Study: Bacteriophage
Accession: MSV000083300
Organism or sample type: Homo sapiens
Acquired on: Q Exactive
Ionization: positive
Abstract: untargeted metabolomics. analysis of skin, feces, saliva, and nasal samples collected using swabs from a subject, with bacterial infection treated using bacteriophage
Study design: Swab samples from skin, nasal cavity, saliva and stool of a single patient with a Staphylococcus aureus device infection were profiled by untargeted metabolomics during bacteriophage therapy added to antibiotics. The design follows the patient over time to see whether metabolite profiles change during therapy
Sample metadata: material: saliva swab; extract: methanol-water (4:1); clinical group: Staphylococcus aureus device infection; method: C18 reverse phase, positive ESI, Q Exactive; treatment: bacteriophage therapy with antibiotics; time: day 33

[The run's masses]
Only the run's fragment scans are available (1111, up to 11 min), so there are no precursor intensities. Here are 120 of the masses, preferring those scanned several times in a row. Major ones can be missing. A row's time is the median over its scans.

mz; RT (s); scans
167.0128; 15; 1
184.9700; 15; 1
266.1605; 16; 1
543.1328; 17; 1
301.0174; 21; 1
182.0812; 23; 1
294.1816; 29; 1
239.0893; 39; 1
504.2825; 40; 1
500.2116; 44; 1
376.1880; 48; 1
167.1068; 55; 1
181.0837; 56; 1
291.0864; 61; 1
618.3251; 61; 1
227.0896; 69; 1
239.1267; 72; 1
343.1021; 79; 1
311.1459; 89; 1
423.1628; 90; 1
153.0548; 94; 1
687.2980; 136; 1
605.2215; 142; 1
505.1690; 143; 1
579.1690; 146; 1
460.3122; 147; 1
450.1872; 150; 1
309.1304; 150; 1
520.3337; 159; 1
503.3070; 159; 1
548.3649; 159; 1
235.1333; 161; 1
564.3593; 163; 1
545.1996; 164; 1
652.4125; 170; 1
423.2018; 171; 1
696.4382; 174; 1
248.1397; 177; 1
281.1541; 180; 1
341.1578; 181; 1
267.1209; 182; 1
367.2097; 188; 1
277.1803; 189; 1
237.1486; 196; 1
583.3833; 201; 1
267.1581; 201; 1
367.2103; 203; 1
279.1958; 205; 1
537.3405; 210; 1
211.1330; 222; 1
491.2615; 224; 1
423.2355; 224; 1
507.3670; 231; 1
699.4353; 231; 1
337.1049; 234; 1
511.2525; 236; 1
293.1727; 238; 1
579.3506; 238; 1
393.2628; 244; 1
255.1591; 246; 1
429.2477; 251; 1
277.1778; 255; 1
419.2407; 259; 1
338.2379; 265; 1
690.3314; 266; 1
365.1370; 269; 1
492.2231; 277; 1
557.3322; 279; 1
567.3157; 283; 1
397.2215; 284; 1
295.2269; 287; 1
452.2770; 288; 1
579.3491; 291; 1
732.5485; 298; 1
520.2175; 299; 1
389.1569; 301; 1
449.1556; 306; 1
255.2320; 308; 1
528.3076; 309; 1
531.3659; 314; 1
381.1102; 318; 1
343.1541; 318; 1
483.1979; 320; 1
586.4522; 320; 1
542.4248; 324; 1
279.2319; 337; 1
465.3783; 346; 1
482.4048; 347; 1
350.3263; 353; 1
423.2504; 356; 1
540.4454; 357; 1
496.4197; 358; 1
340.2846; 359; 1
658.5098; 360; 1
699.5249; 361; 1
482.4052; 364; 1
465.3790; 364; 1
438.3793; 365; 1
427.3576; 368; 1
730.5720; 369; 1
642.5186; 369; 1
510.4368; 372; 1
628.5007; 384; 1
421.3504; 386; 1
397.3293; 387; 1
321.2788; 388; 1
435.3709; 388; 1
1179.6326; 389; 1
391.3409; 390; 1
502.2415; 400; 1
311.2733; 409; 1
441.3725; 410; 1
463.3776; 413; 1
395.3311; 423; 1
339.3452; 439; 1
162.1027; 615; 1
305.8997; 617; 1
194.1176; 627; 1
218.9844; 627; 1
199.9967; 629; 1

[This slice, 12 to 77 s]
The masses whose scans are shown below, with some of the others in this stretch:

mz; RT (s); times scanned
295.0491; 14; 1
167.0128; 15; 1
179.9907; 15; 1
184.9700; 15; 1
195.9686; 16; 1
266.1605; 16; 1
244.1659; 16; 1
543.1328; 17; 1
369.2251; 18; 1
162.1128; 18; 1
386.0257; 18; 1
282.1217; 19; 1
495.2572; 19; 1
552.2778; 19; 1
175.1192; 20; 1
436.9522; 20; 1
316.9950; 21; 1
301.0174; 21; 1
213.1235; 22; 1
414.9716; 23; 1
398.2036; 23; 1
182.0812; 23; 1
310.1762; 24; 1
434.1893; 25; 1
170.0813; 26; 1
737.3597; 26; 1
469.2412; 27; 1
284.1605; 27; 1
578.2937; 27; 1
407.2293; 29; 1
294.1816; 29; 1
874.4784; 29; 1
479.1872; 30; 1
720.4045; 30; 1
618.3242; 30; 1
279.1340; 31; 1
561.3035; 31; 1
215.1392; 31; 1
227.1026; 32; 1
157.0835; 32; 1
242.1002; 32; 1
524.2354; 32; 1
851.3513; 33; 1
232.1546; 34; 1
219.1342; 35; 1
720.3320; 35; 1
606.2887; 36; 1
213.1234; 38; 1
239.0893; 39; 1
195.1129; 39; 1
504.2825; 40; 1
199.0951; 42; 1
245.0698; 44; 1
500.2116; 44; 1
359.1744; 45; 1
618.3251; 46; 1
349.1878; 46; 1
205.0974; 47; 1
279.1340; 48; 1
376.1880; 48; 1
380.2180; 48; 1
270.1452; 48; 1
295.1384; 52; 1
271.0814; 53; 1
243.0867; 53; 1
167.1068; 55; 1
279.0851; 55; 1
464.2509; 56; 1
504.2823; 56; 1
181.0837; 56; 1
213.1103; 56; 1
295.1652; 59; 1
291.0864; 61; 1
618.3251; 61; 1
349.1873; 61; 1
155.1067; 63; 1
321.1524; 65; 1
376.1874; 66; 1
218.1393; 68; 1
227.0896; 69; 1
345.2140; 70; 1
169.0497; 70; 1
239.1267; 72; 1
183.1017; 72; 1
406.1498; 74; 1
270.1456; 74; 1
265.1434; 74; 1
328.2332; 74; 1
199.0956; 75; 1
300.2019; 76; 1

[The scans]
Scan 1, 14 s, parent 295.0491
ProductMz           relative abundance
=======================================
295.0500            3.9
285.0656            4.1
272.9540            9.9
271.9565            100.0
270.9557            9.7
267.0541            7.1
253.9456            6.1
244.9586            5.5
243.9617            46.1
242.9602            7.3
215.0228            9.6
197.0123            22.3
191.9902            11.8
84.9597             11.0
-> Likely inorganic or metal-containing ion. Confidence 0.80.

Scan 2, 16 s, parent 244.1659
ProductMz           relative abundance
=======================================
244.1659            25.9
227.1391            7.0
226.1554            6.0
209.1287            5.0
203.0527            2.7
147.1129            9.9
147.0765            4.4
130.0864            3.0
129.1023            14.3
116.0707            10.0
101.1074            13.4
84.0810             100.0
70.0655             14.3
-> Level 3: C11H21N3O3 | [M+H]+ | Lysylproline or isomer | NCCCCC(N)C(=O)N1CCCC1C(=O)O.
Fragment ions:
- 70.0655 = C4H8N+
- 84.0810 = C5H10N+
- 101.1074 = C5H13N2+
- 116.0707 = C5H10NO2+
- 129.1023 = C6H13N2O+
- 130.0864 = C6H12NO2+
- 147.1129 = C6H15N2O2+ (C5H7NO lost)
- 209.1287 = C11H17N2O2+ (H2O + NH3 lost)
- 226.1554 = C11H20N3O2+ (H2O lost)
- 227.1391 = C11H19N2O3+ (NH3 lost)
- 244.1659 = C11H22N3O3+ (precursor)

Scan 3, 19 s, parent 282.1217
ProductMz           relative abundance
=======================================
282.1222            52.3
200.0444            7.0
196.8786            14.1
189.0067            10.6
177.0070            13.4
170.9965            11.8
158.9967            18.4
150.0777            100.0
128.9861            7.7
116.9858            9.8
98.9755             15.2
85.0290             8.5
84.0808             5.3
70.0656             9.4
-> Elutes with scan 2, and together they fit one molecule, C11H21N3O3, as [M+H]+ there and [M+K]+ here. The ion is then C11H21KN3O3+.

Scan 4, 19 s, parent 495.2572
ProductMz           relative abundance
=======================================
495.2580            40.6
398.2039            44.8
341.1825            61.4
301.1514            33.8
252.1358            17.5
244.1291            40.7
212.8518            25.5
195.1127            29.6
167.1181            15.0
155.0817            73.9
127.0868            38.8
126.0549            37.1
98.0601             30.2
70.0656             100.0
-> Small ions: 167.1181 C9H15N2O+, 155.0817 C7H11N2O2+, 127.0868 C6H11N2O+, 126.0549 C6H8NO2+, 98.0601 C5H8NO+, 70.0656 C4H8N+. Often a marker: 70.0656 (proline immonium); isomers are possible.

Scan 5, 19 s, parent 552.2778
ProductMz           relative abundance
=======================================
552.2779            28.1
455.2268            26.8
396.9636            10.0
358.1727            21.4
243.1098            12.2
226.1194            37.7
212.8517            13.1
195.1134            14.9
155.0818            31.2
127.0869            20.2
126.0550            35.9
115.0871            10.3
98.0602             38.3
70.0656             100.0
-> Best ion formula, uncertain: C24H38N7O8+. Confidence 0.53.
Fragment ions:
- 70.0656 = C4H8N+
- 98.0602 = C5H8NO+
- 115.0871 = C5H11N2O+
- 126.0550 = C6H8NO2+
- 127.0869 = C6H11N2O+
- 155.0818 = C7H11N2O2+
- 195.1134 = C10H15N2O2+
- 226.1194 = C10H16N3O3+
- 243.1098 = C9H15N4O4+
- 358.1727 = C14H24N5O6+
- 552.2779 = C24H38N7O8+ (precursor)

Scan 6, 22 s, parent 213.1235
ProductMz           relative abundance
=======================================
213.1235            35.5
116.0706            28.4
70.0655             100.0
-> Tentatively Pro-Pro, O=C(O)C1CCCN1C(=O)C1CCCN1 or a related isomer (C10H16N2O3, [M+H]+). Confidence 0.68. Likely class: Carboxylic acids and derivatives.
Fragment ions:
- 70.0655 = C4H8N+
- 116.0706 = C5H10NO2+ (C5H7NO lost)
- 213.1235 = C10H17N2O3+ (precursor)

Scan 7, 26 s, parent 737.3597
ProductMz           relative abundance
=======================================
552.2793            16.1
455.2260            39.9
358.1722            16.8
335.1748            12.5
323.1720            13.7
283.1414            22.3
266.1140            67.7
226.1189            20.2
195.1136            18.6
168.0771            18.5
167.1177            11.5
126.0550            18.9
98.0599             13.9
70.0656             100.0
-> Small ions: 168.0771 C7H10N3O2+, 167.1177 C9H15N2O+, 126.0550 C6H8NO2+, 98.0599 C5H8NO+, 70.0656 C4H8N+. Often a marker: 70.0656 (proline immonium); isomers are possible. Formula candidates: C35H53N4O13+ 0.12.

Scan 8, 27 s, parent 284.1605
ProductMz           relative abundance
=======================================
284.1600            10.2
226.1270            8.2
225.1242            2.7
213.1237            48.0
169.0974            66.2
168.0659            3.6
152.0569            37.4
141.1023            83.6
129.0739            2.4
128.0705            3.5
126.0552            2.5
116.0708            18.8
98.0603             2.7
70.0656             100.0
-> [M+H]+ of C13H21N3O4; probably Ala-Pro-Pro, CC(N)C(=O)N1CCCC1C(=O)N1CCCC1C(=O)O or a near isomer. Confidence 0.77.
Fragment ions:
- 70.0656 = C4H8N+
- 116.0708 = C5H10NO2+
- 141.1023 = C7H13N2O+
- 169.0974 = C8H13N2O2+
- 213.1237 = C10H17N2O3+ (C3H5NO lost)
- 284.1600 = C13H22N3O4+ (precursor)

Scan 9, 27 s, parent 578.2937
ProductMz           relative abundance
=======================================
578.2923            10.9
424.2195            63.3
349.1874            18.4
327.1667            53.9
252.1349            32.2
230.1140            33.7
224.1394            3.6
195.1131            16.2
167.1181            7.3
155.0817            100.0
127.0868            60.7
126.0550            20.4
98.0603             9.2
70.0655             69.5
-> Small ions: 167.1181 C9H15N2O+, 155.0817 C7H11N2O2+, 127.0868 C6H11N2O+, 126.0550 C6H8NO2+, 98.0603 C5H8NO+, 70.0655 C4H8N+. Often a marker: 70.0655 (proline immonium); isomers are possible.

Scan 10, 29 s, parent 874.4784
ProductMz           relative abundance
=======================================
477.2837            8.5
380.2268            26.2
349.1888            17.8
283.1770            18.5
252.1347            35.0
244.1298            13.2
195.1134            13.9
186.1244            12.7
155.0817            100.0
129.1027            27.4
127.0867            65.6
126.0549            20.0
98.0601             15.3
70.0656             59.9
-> Likely formula C40H63N11O11 ([M+H]+, ion C40H64N11O11+). Confidence 0.86. Likely class: Polypeptides.
Chance of each structure for C40H63N11O11 [M+H]+:
- NCCCCC(NC(=O)CNC(=O)C1CCCN1C(=O)C1CCCN1C(=O)C1CCCN1C(=O)C1CCCN1C(=O)CN)C(=O)N1CCCC1C(=O)NC(CCC(N)=O)C(=O)O (in silico) 0.14
- something else 0.86
Fragment ions:
- 70.0656 = C4H8N+
- 98.0601 = C5H8NO+
- 126.0549 = C6H8NO2+
- 127.0867 = C6H11N2O+
- 129.1027 = C6H13N2O+
- 155.0817 = C7H11N2O2+
- 186.1244 = C8H16N3O2+
- 195.1134 = C10H15N2O2+
- 244.1298 = C10H18N3O4+
- 252.1347 = C12H18N3O3+
- 283.1770 = C13H23N4O3+
- 349.1888 = C18H21N8+

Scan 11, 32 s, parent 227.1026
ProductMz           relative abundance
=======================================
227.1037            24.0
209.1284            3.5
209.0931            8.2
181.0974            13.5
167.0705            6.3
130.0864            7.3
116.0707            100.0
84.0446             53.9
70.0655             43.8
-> PyroGlu-Pro, C10H14N2O4, [M+H]+, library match (level 2). SMILES O=C1CCC(C(=O)N2CCCC2C(=O)O)N1 Stereochemistry is not determined.
Fragment ions:
- 70.0655 = C4H8N+ pyrrolinium (proline/pyrrolidine immonium)
- 84.0446 = C4H6NO+
- 116.0707 = C5H10NO2+
- 181.0974 = C9H13N2O2+ (CH2O2 lost)
- 209.0931 = C10H13N2O3+ (H2O lost)
- 227.1037 = C10H15N2O4+ (precursor)

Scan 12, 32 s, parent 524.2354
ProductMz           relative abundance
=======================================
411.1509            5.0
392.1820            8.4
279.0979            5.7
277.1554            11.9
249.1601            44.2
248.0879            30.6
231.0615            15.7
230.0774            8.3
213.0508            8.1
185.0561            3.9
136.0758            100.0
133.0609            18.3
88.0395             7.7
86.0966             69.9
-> Likely formula C23H33N5O9 ([M+H]+, ion C23H34N5O9+). Confidence 0.98. Likely class: Polypeptides.
Fragment ions:
- 86.0966 = C5H12N+
- 88.0395 = C3H6NO2+
- 133.0609 = C4H9N2O3+
- 136.0758 = C8H10NO+
- 213.0508 = C8H9N2O5+
- 230.0774 = C8H12N3O5+
- 231.0615 = C8H11N2O6+
- 248.0879 = C8H14N3O6+
- 249.1601 = C14H21N2O2+
- 277.1554 = C15H21N2O3+
- 279.0979 = C13H15N2O5+
- 392.1820 = C19H26N3O6+
- 411.1509 = C17H23N4O8+

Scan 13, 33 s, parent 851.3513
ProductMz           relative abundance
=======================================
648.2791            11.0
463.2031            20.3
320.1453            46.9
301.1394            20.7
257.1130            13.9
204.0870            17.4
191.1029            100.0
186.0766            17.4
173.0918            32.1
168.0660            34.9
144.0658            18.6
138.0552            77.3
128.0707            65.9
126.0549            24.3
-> Likely formula C34H54N6O19 ([M+H]+, ion C34H55N6O19+). Confidence 0.95. Likely class: Carboxylic acids and derivatives.
Chance of each structure for C34H54N6O19 [M+H]+:
- (NAG)(anNAM)-Aem, CC(=O)NC1C(OC2C3COC(O3)C(NC(C)=O)C2OC(C)C(=O)NC(C)C(=O)NC(CCC(=O)NC(CCCC(N)C(=O)O)C(=O)O)C(=O)O)OC(CO)C(O)C1O 0.06
- CC(=O)NC1C(OC2C3COC(O3)C(NC(C)=O)C2OC(C)C(=O)NC(C)C(=O)NC(CCC(=O)O)C(=O)NC(CCCC(N)C(=O)O)C(=O)O)OC(CO)C(O)C1O 0.05
- something else 0.89
Fragment ions:
- 126.0549 = C6H8NO2+
- 128.0707 = C6H10NO2+
- 138.0552 = C7H8NO2+
- 144.0658 = C6H10NO3+
- 168.0660 = C8H10NO3+
- 173.0918 = C7H13N2O3+
- 186.0766 = C8H12NO4+
- 191.1029 = C7H15N2O4+
- 204.0870 = C8H14NO5+
- 257.1130 = C11H17N2O5+
- 301.1394 = C13H21N2O6+
- 320.1453 = C12H22N3O7+

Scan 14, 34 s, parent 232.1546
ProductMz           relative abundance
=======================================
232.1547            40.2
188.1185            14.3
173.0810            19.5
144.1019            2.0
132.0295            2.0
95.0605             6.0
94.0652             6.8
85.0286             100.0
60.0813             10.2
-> Composition C11H22NO4+; not identified further. Confidence 1.00. Likely class: Fatty Acyls.
Fragment ions:
- 60.0813 = C3H10N+
- 85.0286 = C4H5O2+
- 94.0652 = C6H8N+
- 173.0810 = C8H13O4+ (C3H9N lost)
- 232.1547 = C11H22NO4+ (precursor)

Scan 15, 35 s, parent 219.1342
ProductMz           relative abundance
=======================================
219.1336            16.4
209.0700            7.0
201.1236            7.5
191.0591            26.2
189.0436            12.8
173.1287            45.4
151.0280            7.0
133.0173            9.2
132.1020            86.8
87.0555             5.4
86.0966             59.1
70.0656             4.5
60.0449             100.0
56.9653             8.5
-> C9H18N2O4, seen as [M+H]+. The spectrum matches Serylleucine, CC(C)CC(NC(=O)C(N)CO)C(=O)O (MSI level 2). A positional isomer or stereoisomer could give the same spectrum.
Fragment ions:
- 60.0449 = C2H6NO+
- 70.0656 = C4H8N+
- 86.0966 = C5H12N+
- 87.0555 = C3H7N2O+
- 132.1020 = C6H14NO2+ (C3H5NO2 lost)
- 173.1287 = C8H17N2O2+ (CH2O2 lost)
- 201.1236 = C9H17N2O3+ (H2O lost)
- 219.1336 = C9H19N2O4+ (precursor)

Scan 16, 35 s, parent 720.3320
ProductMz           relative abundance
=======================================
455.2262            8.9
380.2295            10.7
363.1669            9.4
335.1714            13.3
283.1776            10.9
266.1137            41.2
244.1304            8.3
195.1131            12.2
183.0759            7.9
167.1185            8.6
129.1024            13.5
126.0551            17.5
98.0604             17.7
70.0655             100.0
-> Small ions: 167.1185 C9H15N2O+, 129.1024 C6H13N2O+, 126.0551 C6H8NO2+, 98.0604 C5H8NO+, 70.0655 C4H8N+. Often a marker: 70.0655 (proline immonium); isomers are possible.

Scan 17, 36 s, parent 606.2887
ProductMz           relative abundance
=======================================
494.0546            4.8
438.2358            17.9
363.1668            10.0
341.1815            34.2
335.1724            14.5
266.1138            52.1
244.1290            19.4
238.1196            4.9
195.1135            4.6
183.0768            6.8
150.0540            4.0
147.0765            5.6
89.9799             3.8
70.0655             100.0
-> Small ions: 147.0765 C5H11N2O3+, 70.0655 C4H8N+. Often a marker: 70.0655 (proline immonium); isomers are possible.

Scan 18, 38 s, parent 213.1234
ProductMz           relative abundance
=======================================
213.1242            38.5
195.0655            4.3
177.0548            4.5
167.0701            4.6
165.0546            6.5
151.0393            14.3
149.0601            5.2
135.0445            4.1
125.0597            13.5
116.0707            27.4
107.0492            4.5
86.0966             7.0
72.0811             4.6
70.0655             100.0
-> Composition C10H17N2O3+; not identified further. Confidence 0.98.
Fragment ions:
- 70.0655 = C4H8N+
- 72.0811 = C4H10N+
- 86.0966 = C5H12N+
- 107.0492 = C7H7O+
- 116.0707 = C5H10NO2+ (C5H7NO lost)
- 125.0597 = C7H9O2+ (C3H8N2O lost)
- 135.0445 = C8H7O2+
- 149.0601 = C9H9O2+
- 167.0701 = C9H11O3+ (CH6N2 lost)
- 213.1242 = C10H17N2O3+ (precursor)

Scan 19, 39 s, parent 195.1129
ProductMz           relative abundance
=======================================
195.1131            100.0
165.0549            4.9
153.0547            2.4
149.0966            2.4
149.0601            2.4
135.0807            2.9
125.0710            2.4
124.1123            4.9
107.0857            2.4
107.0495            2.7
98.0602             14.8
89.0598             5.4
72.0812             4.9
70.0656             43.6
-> Composition C10H15N2O2+; not identified further. Confidence 0.99.
Fragment ions:
- 70.0656 = C4H8N+
- 72.0812 = C4H10N+
- 98.0602 = C5H8NO+ (C5H7NO lost)
- 107.0495 = C7H7O+ (C3H8N2O lost)
- 107.0857 = C8H11+ (C2H4N2O2 lost)
- 124.1123 = C8H14N+ (C2HNO2 lost)
- 125.0710 = C6H9N2O+ (C4H6O lost)
- 135.0807 = C9H11O+ (CH4N2O lost)
- 149.0601 = C9H9O2+ (CH6N2 lost)
- 195.1131 = C10H15N2O2+ (precursor)

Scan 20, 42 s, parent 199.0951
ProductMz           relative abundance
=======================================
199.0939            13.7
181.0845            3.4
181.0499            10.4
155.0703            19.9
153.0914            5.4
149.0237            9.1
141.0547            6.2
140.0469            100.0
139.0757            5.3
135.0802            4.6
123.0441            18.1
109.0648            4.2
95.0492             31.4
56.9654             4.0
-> Small ions: 155.0703 C8H11O3+, 153.0914 C9H13O2+, 141.0547 C7H9O3+, 139.0757 C8H11O2+, 123.0441 C7H7O2+, 95.0492 C6H7O+.

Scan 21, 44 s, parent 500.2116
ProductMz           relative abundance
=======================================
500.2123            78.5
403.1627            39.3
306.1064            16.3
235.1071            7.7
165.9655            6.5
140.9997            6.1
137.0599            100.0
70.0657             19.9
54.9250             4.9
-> Small ions: 137.0599 C8H9O2+, 70.0657 C4H8N+. Often a marker: 70.0657 (proline immonium); isomers are possible.

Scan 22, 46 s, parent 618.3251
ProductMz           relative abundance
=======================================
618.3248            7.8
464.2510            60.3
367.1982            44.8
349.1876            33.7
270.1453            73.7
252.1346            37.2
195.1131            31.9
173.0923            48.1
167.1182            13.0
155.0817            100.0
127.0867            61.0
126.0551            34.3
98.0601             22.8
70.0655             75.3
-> Likely formula C29H43N7O8 ([M+H]+, ion C29H44N7O8+). Confidence 0.98.
Chance of each structure for C29H43N7O8 [M+H]+:
- NCC(=O)N1CCCC1C(=O)N1CCCC1C(=O)N1CCCC1C(=O)N1CCCC1C(=O)N1CCCC1C(=O)NCC(=O)O (in silico) 0.20
- something else 0.80
Fragment ions:
- 70.0655 = C4H8N+
- 98.0601 = C5H8NO+
- 126.0551 = C6H8NO2+
- 127.0867 = C6H11N2O+
- 155.0817 = C7H11N2O2+
- 167.1182 = C9H15N2O+
- 173.0923 = C7H13N2O3+
- 195.1131 = C10H15N2O2+
- 252.1346 = C12H18N3O3+
- 270.1453 = C12H20N3O4+
- 349.1876 = C17H25N4O4+
- 367.1982 = C17H27N4O5+
- 464.2510 = C22H34N5O6+
- 618.3248 = C29H44N7O8+ (precursor)

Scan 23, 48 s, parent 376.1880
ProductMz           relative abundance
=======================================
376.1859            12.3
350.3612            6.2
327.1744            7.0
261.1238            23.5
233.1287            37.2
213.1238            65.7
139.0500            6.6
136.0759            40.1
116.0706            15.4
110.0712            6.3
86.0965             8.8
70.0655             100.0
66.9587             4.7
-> [M+H]+ of C19H25N3O5; probably Tyr-Pro-Pro, NC(Cc1ccc(O)cc1)C(=O)N1CCCC1C(=O)N1CCCC1C(=O)O or a near isomer. Confidence 0.74.
Fragment ions:
- 70.0655 = C4H8N+
- 86.0965 = C5H12N+
- 110.0712 = C5H8N3+
- 116.0706 = C5H10NO2+
- 136.0759 = C8H10NO+
- 139.0500 = C6H7N2O2+
- 213.1238 = C10H17N2O3+
- 233.1287 = C13H17N2O2+
- 261.1238 = C14H17N2O3+
- 376.1859 = C19H26N3O5+ (precursor)

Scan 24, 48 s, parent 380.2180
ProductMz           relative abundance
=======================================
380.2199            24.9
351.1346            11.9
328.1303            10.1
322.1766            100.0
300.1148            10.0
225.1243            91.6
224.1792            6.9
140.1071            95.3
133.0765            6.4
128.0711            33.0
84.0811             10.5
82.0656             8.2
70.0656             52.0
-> Best ion formula, uncertain: C19H30N3O5+. Confidence 0.58.
Fragment ions:
- 70.0656 = C4H8N+
- 82.0656 = C5H8N+
- 84.0811 = C5H10N+
- 128.0711 = C6H10NO2+
- 133.0765 = C8H9N2+
- 140.1071 = C8H14NO+
- 225.1243 = C11H17N2O3+
- 322.1766 = C16H24N3O4+ (C3H6O lost)
- 380.2199 = C19H30N3O5+ (precursor)

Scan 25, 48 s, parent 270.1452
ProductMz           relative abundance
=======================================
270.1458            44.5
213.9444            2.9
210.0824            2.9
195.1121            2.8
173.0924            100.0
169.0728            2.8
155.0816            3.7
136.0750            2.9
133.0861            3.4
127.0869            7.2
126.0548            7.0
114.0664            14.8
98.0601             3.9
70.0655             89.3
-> Tentatively Pro-Pro-Gly, O=C(O)CNC(=O)C1CCCN1C(=O)C1CCCN1 or a related isomer (C12H19N3O4, [M+H]+). Confidence 0.60.
Fragment ions:
- 70.0655 = C4H8N+
- 114.0664 = C4H8N3O+
- 126.0548 = C6H8NO2+
- 127.0869 = C6H11N2O+
- 173.0924 = C7H13N2O3+ (C5H7NO lost)
- 270.1458 = C12H20N3O4+ (precursor)

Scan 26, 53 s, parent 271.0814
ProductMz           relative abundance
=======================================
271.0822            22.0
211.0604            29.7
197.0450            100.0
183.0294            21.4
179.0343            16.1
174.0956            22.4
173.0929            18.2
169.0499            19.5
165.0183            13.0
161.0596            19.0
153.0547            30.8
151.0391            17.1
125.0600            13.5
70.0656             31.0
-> Mass differences fit C2H4O2 to 211.0604. Small ions: 169.0499 C8H9O4+, 153.0547 C8H9O3+, 125.0600 C7H9O2+, 70.0656 C4H8N+. Often a marker: 70.0656 (proline immonium); isomers are possible.

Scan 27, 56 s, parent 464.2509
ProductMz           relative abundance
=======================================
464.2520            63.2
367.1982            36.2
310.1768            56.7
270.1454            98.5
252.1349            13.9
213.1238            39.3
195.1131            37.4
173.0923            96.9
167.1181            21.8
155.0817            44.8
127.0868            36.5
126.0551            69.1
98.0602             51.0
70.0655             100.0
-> [M+H]+ of C22H33N5O6; probably O=C(O)CNC(=O)C1CCCN1C(=O)C1CCCN1C(=O)C1CCCN1C(=O)C1CCCN1 or a near isomer. Confidence 0.72.
Fragment ions:
- 70.0655 = C4H8N+
- 98.0602 = C5H8NO+
- 126.0551 = C6H8NO2+
- 127.0868 = C6H11N2O+
- 155.0817 = C7H11N2O2+
- 167.1181 = C9H15N2O+
- 173.0923 = C7H13N2O3+
- 195.1131 = C10H15N2O2+
- 213.1238 = C10H17N2O3+
- 252.1349 = C12H18N3O3+
- 270.1454 = C12H20N3O4+
- 310.1768 = C15H24N3O4+
- 367.1982 = C17H27N4O5+ (C5H7NO lost)
- 464.2520 = C22H34N5O6+ (precursor)

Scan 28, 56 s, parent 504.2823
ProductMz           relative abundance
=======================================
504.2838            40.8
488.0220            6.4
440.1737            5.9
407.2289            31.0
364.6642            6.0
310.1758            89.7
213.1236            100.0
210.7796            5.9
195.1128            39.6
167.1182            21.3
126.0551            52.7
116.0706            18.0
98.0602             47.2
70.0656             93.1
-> [M+H]+ of C25H37N5O6; probably O=C(O)C1CCCN1C(=O)C1CCCN1C(=O)C1CCCN1C(=O)C1CCCN1C(=O)C1CCCN1 or a near isomer. Confidence 0.79.
Fragment ions:
- 70.0656 = C4H8N+
- 98.0602 = C5H8NO+
- 116.0706 = C5H10NO2+
- 126.0551 = C6H8NO2+
- 167.1182 = C9H15N2O+
- 195.1128 = C10H15N2O2+
- 213.1236 = C10H17N2O3+
- 310.1758 = C15H24N3O4+
- 407.2289 = C20H31N4O5+ (C5H7NO lost)
- 504.2838 = C25H38N5O6+ (precursor)

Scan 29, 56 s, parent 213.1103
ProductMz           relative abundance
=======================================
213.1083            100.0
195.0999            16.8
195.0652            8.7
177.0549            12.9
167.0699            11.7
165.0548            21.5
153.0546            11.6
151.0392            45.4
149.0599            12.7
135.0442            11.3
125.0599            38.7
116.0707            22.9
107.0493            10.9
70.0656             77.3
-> Mass differences fit H2O to 195.0999. Small ions: 153.0546 C8H9O3+, 125.0599 C7H9O2+, 107.0493 C7H7O+, 70.0656 C4H8N+. Often a marker: 70.0656 (proline immonium); isomers are possible.

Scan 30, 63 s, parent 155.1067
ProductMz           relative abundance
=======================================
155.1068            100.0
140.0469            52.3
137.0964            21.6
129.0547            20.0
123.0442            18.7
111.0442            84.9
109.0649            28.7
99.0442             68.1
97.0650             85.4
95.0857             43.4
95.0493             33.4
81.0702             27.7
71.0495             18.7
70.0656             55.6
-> Mass differences fit H2O to 137.0964, C2H6O to 109.0649, C4H8 to 99.0442, C2H4O2 to 95.0857. Small ions: 137.0964 C9H13O+, 111.0442 C6H7O2+, 109.0649 C7H9O+, 99.0442 C5H7O2+, 97.0650 C6H9O+, 95.0857 C7H11+, 95.0493 C6H7O+, 81.0702 C6H9+, 71.0495 C4H7O+.

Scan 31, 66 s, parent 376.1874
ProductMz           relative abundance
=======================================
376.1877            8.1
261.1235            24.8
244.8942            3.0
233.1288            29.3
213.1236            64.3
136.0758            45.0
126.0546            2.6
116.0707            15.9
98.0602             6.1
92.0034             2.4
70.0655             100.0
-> [M+H]+ of C19H25N3O5; probably Tyr-Pro-Pro, NC(Cc1ccc(O)cc1)C(=O)N1CCCC1C(=O)N1CCCC1C(=O)O or a near isomer. Confidence 0.75. Likely class: Polypeptides.
Fragment ions:
- 70.0655 = C4H8N+
- 98.0602 = C5H8NO+
- 116.0707 = C5H10NO2+
- 136.0758 = C8H10NO+
- 213.1236 = C10H17N2O3+
- 233.1288 = C13H17N2O2+
- 261.1235 = C14H17N2O3+
- 376.1877 = C19H26N3O5+ (precursor)

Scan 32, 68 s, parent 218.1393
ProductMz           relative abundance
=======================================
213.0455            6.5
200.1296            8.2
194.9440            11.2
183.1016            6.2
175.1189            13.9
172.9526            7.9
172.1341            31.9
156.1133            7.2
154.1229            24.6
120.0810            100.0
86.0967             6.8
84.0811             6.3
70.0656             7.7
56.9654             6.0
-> Best ion formula, uncertain: C10H20NO4+. Confidence 0.87.
Fragment ions:
- 70.0656 = C4H8N+
- 84.0811 = C5H10N+
- 86.0967 = C5H12N+
- 120.0810 = C8H10N+
- 154.1229 = C9H16NO+ (CH2O2 + H2O lost)
- 172.1341 = C9H18NO2+ (CH2O2 lost)
- 183.1016 = C10H15O3+ (H2O + NH3 lost)

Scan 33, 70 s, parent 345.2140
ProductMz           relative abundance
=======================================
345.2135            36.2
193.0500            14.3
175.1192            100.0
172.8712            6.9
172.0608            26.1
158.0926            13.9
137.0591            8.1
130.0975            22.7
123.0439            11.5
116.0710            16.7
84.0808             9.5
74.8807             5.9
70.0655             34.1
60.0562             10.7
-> Small ions: 172.0608 C7H10NO4+, 158.0926 C6H12N3O2+, 130.0975 C5H12N3O+, 123.0439 C7H7O2+, 116.0710 C5H10NO2+, 84.0808 C5H10N+, 70.0655 C4H8N+. Often a marker: 70.0655 (proline immonium); isomers are possible. Formula candidates: C15H29N4O5+ 0.11.

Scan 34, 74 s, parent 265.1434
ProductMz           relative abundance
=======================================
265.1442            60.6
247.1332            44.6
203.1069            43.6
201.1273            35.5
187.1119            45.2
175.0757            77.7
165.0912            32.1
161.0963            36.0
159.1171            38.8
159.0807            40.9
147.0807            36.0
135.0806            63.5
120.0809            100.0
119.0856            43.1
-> Mass differences fit H2O to 247.1332, CH2O2 + H2O to 201.1273, C6H10O4 to 119.0856. Small ions: 159.1171 C12H15+, 135.0806 C9H11O+, 120.0809 C8H10N+, 119.0856 C9H11+. Often a marker: 120.0809 (phenylalanine immonium); isomers are possible.

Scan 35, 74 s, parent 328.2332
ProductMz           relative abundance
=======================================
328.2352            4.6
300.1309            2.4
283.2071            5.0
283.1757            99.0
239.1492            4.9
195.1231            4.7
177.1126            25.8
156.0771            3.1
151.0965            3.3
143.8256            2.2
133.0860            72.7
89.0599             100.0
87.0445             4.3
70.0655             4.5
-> [M+NH4]+ of C14H30O7; best candidate, uncertain: CCOCCOCCOCCOCCOCCOCCO. Confidence 0.63.
Chance of each structure for C14H30O7 [M+NH4]+:
- CCOCCOCCOCCOCCOCCOCCO 0.63
- something else 0.37
Fragment ions:
- 87.0445 = C4H7O2+
- 89.0599 = C4H9O2+
- 133.0860 = C6H13O3+
- 177.1126 = C8H17O4+
- 195.1231 = C8H19O5+
- 239.1492 = C10H23O6+ (C4H11NO lost)
- 283.1757 = C12H27O7+ (C2H7N lost)
- 328.2352 = C14H34NO7+ (precursor)

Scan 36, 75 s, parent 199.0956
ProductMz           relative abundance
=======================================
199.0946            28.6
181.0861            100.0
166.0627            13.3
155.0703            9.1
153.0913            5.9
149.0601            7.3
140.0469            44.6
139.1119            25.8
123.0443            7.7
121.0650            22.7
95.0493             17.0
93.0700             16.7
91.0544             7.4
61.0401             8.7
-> Likely formula C10H14O4 ([M+H]+, ion C10H15O4+). Confidence 0.89.
Fragment ions:
- 91.0544 = C7H7+
- 93.0700 = C7H9+
- 95.0493 = C6H7O+
- 121.0650 = C8H9O+ (C2H6O3 lost)
- 123.0443 = C7H7O2+ (C3H8O2 lost)
- 140.0469 = C7H8O3+•
- 149.0601 = C9H9O2+
- 153.0913 = C9H13O2+ (CH2O2 lost)
- 155.0703 = C8H11O3+ (C2H4O lost)
- 166.0627 = C9H10O3+•
- 181.0861 = C10H13O3+ (H2O lost)
- 199.0946 = C10H15O4+ (precursor)

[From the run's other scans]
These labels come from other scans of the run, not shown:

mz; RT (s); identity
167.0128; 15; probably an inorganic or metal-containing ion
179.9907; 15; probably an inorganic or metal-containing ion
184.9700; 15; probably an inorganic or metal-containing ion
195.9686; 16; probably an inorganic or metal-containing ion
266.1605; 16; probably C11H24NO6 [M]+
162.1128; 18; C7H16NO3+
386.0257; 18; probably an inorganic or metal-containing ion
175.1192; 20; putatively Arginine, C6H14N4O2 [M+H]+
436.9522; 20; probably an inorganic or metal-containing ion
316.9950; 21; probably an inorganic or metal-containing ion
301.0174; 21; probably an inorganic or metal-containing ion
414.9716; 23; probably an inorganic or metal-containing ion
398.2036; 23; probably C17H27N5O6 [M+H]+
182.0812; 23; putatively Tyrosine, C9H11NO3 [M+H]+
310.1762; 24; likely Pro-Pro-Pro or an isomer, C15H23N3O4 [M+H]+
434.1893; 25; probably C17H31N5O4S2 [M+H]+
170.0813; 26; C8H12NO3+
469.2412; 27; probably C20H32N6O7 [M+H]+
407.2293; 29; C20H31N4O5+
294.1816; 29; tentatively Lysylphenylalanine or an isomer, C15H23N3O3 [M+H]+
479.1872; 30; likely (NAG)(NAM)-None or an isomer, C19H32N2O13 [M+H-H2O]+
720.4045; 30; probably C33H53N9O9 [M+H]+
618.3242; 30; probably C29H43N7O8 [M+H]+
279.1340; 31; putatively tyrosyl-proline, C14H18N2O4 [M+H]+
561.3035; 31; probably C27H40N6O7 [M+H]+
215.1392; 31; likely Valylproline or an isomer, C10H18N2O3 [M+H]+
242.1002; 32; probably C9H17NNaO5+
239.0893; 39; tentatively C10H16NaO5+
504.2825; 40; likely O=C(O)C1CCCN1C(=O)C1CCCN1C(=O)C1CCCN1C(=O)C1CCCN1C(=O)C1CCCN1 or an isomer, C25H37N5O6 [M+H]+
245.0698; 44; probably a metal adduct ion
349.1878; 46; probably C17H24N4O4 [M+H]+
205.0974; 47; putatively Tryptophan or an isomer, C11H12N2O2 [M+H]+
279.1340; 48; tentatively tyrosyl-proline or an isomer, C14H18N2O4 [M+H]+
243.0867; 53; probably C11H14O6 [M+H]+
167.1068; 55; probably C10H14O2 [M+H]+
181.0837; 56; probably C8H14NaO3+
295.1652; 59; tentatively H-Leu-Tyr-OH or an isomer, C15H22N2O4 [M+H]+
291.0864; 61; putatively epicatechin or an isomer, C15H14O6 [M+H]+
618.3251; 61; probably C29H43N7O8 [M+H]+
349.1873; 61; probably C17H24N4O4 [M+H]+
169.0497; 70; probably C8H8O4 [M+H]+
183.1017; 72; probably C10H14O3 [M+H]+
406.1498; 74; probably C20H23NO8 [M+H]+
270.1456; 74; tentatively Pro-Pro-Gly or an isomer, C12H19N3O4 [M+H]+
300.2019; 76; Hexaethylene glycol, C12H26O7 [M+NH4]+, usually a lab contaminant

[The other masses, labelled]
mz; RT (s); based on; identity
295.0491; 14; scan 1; probably an inorganic or metal-containing ion
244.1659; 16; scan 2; tentatively Lysylproline or an isomer, C11H21N3O3 [M+H]+
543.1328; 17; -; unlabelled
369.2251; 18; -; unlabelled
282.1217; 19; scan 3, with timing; probably [M+K]+ of the molecule that gives 244.1659 (tentatively Lysylproline or an isomer)
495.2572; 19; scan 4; unlabelled
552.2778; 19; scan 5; tentatively C24H38N7O8+
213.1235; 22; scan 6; tentatively Pro-Pro or an isomer, C10H16N2O3 [M+H]+
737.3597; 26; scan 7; unlabelled
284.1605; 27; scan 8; likely Ala-Pro-Pro or an isomer, C13H21N3O4 [M+H]+
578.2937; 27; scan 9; unlabelled
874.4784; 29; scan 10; probably C40H63N11O11 [M+H]+
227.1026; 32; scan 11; putatively PyroGlu-Pro, C10H14N2O4 [M+H]+
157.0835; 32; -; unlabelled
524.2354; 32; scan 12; probably C23H33N5O9 [M+H]+
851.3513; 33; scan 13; probably C34H54N6O19 [M+H]+
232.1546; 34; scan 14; C11H22NO4+
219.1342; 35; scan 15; putatively Serylleucine or an isomer, C9H18N2O4 [M+H]+
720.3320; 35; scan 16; unlabelled
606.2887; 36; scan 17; unlabelled
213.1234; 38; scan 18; C10H17N2O3+
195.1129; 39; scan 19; C10H15N2O2+
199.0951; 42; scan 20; unlabelled
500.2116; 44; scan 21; unlabelled
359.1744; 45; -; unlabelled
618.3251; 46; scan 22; probably C29H43N7O8 [M+H]+
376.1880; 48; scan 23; likely Tyr-Pro-Pro or an isomer, C19H25N3O5 [M+H]+
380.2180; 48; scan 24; tentatively C19H30N3O5+
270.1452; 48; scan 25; tentatively Pro-Pro-Gly or an isomer, C12H19N3O4 [M+H]+
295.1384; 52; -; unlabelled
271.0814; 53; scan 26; unlabelled
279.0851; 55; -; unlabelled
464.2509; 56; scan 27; likely O=C(O)CNC(=O)C1CCCN1C(=O)C1CCCN1C(=O)C1CCCN1C(=O)C1CCCN1 or an isomer, C22H33N5O6 [M+H]+
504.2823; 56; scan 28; likely O=C(O)C1CCCN1C(=O)C1CCCN1C(=O)C1CCCN1C(=O)C1CCCN1C(=O)C1CCCN1 or an isomer, C25H37N5O6 [M+H]+
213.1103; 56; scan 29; unlabelled
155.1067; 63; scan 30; unlabelled
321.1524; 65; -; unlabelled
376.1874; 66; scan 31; likely Tyr-Pro-Pro or an isomer, C19H25N3O5 [M+H]+
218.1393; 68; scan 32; tentatively C10H20NO4+
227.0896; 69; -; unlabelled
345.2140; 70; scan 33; unlabelled
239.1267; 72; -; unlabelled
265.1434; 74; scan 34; unlabelled
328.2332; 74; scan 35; tentatively CCOCCOCCOCCOCCOCCOCCO, C14H30O7 [M+NH4]+, usually a lab contaminant
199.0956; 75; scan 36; probably C10H14O4 [M+H]+

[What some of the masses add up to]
- At 16 s, 2 masses probably come from one molecule, tentatively Lysylproline or an isomer (C11H21N3O3): 244.1659 [M+H]+ and 282.1217 [M+K]+.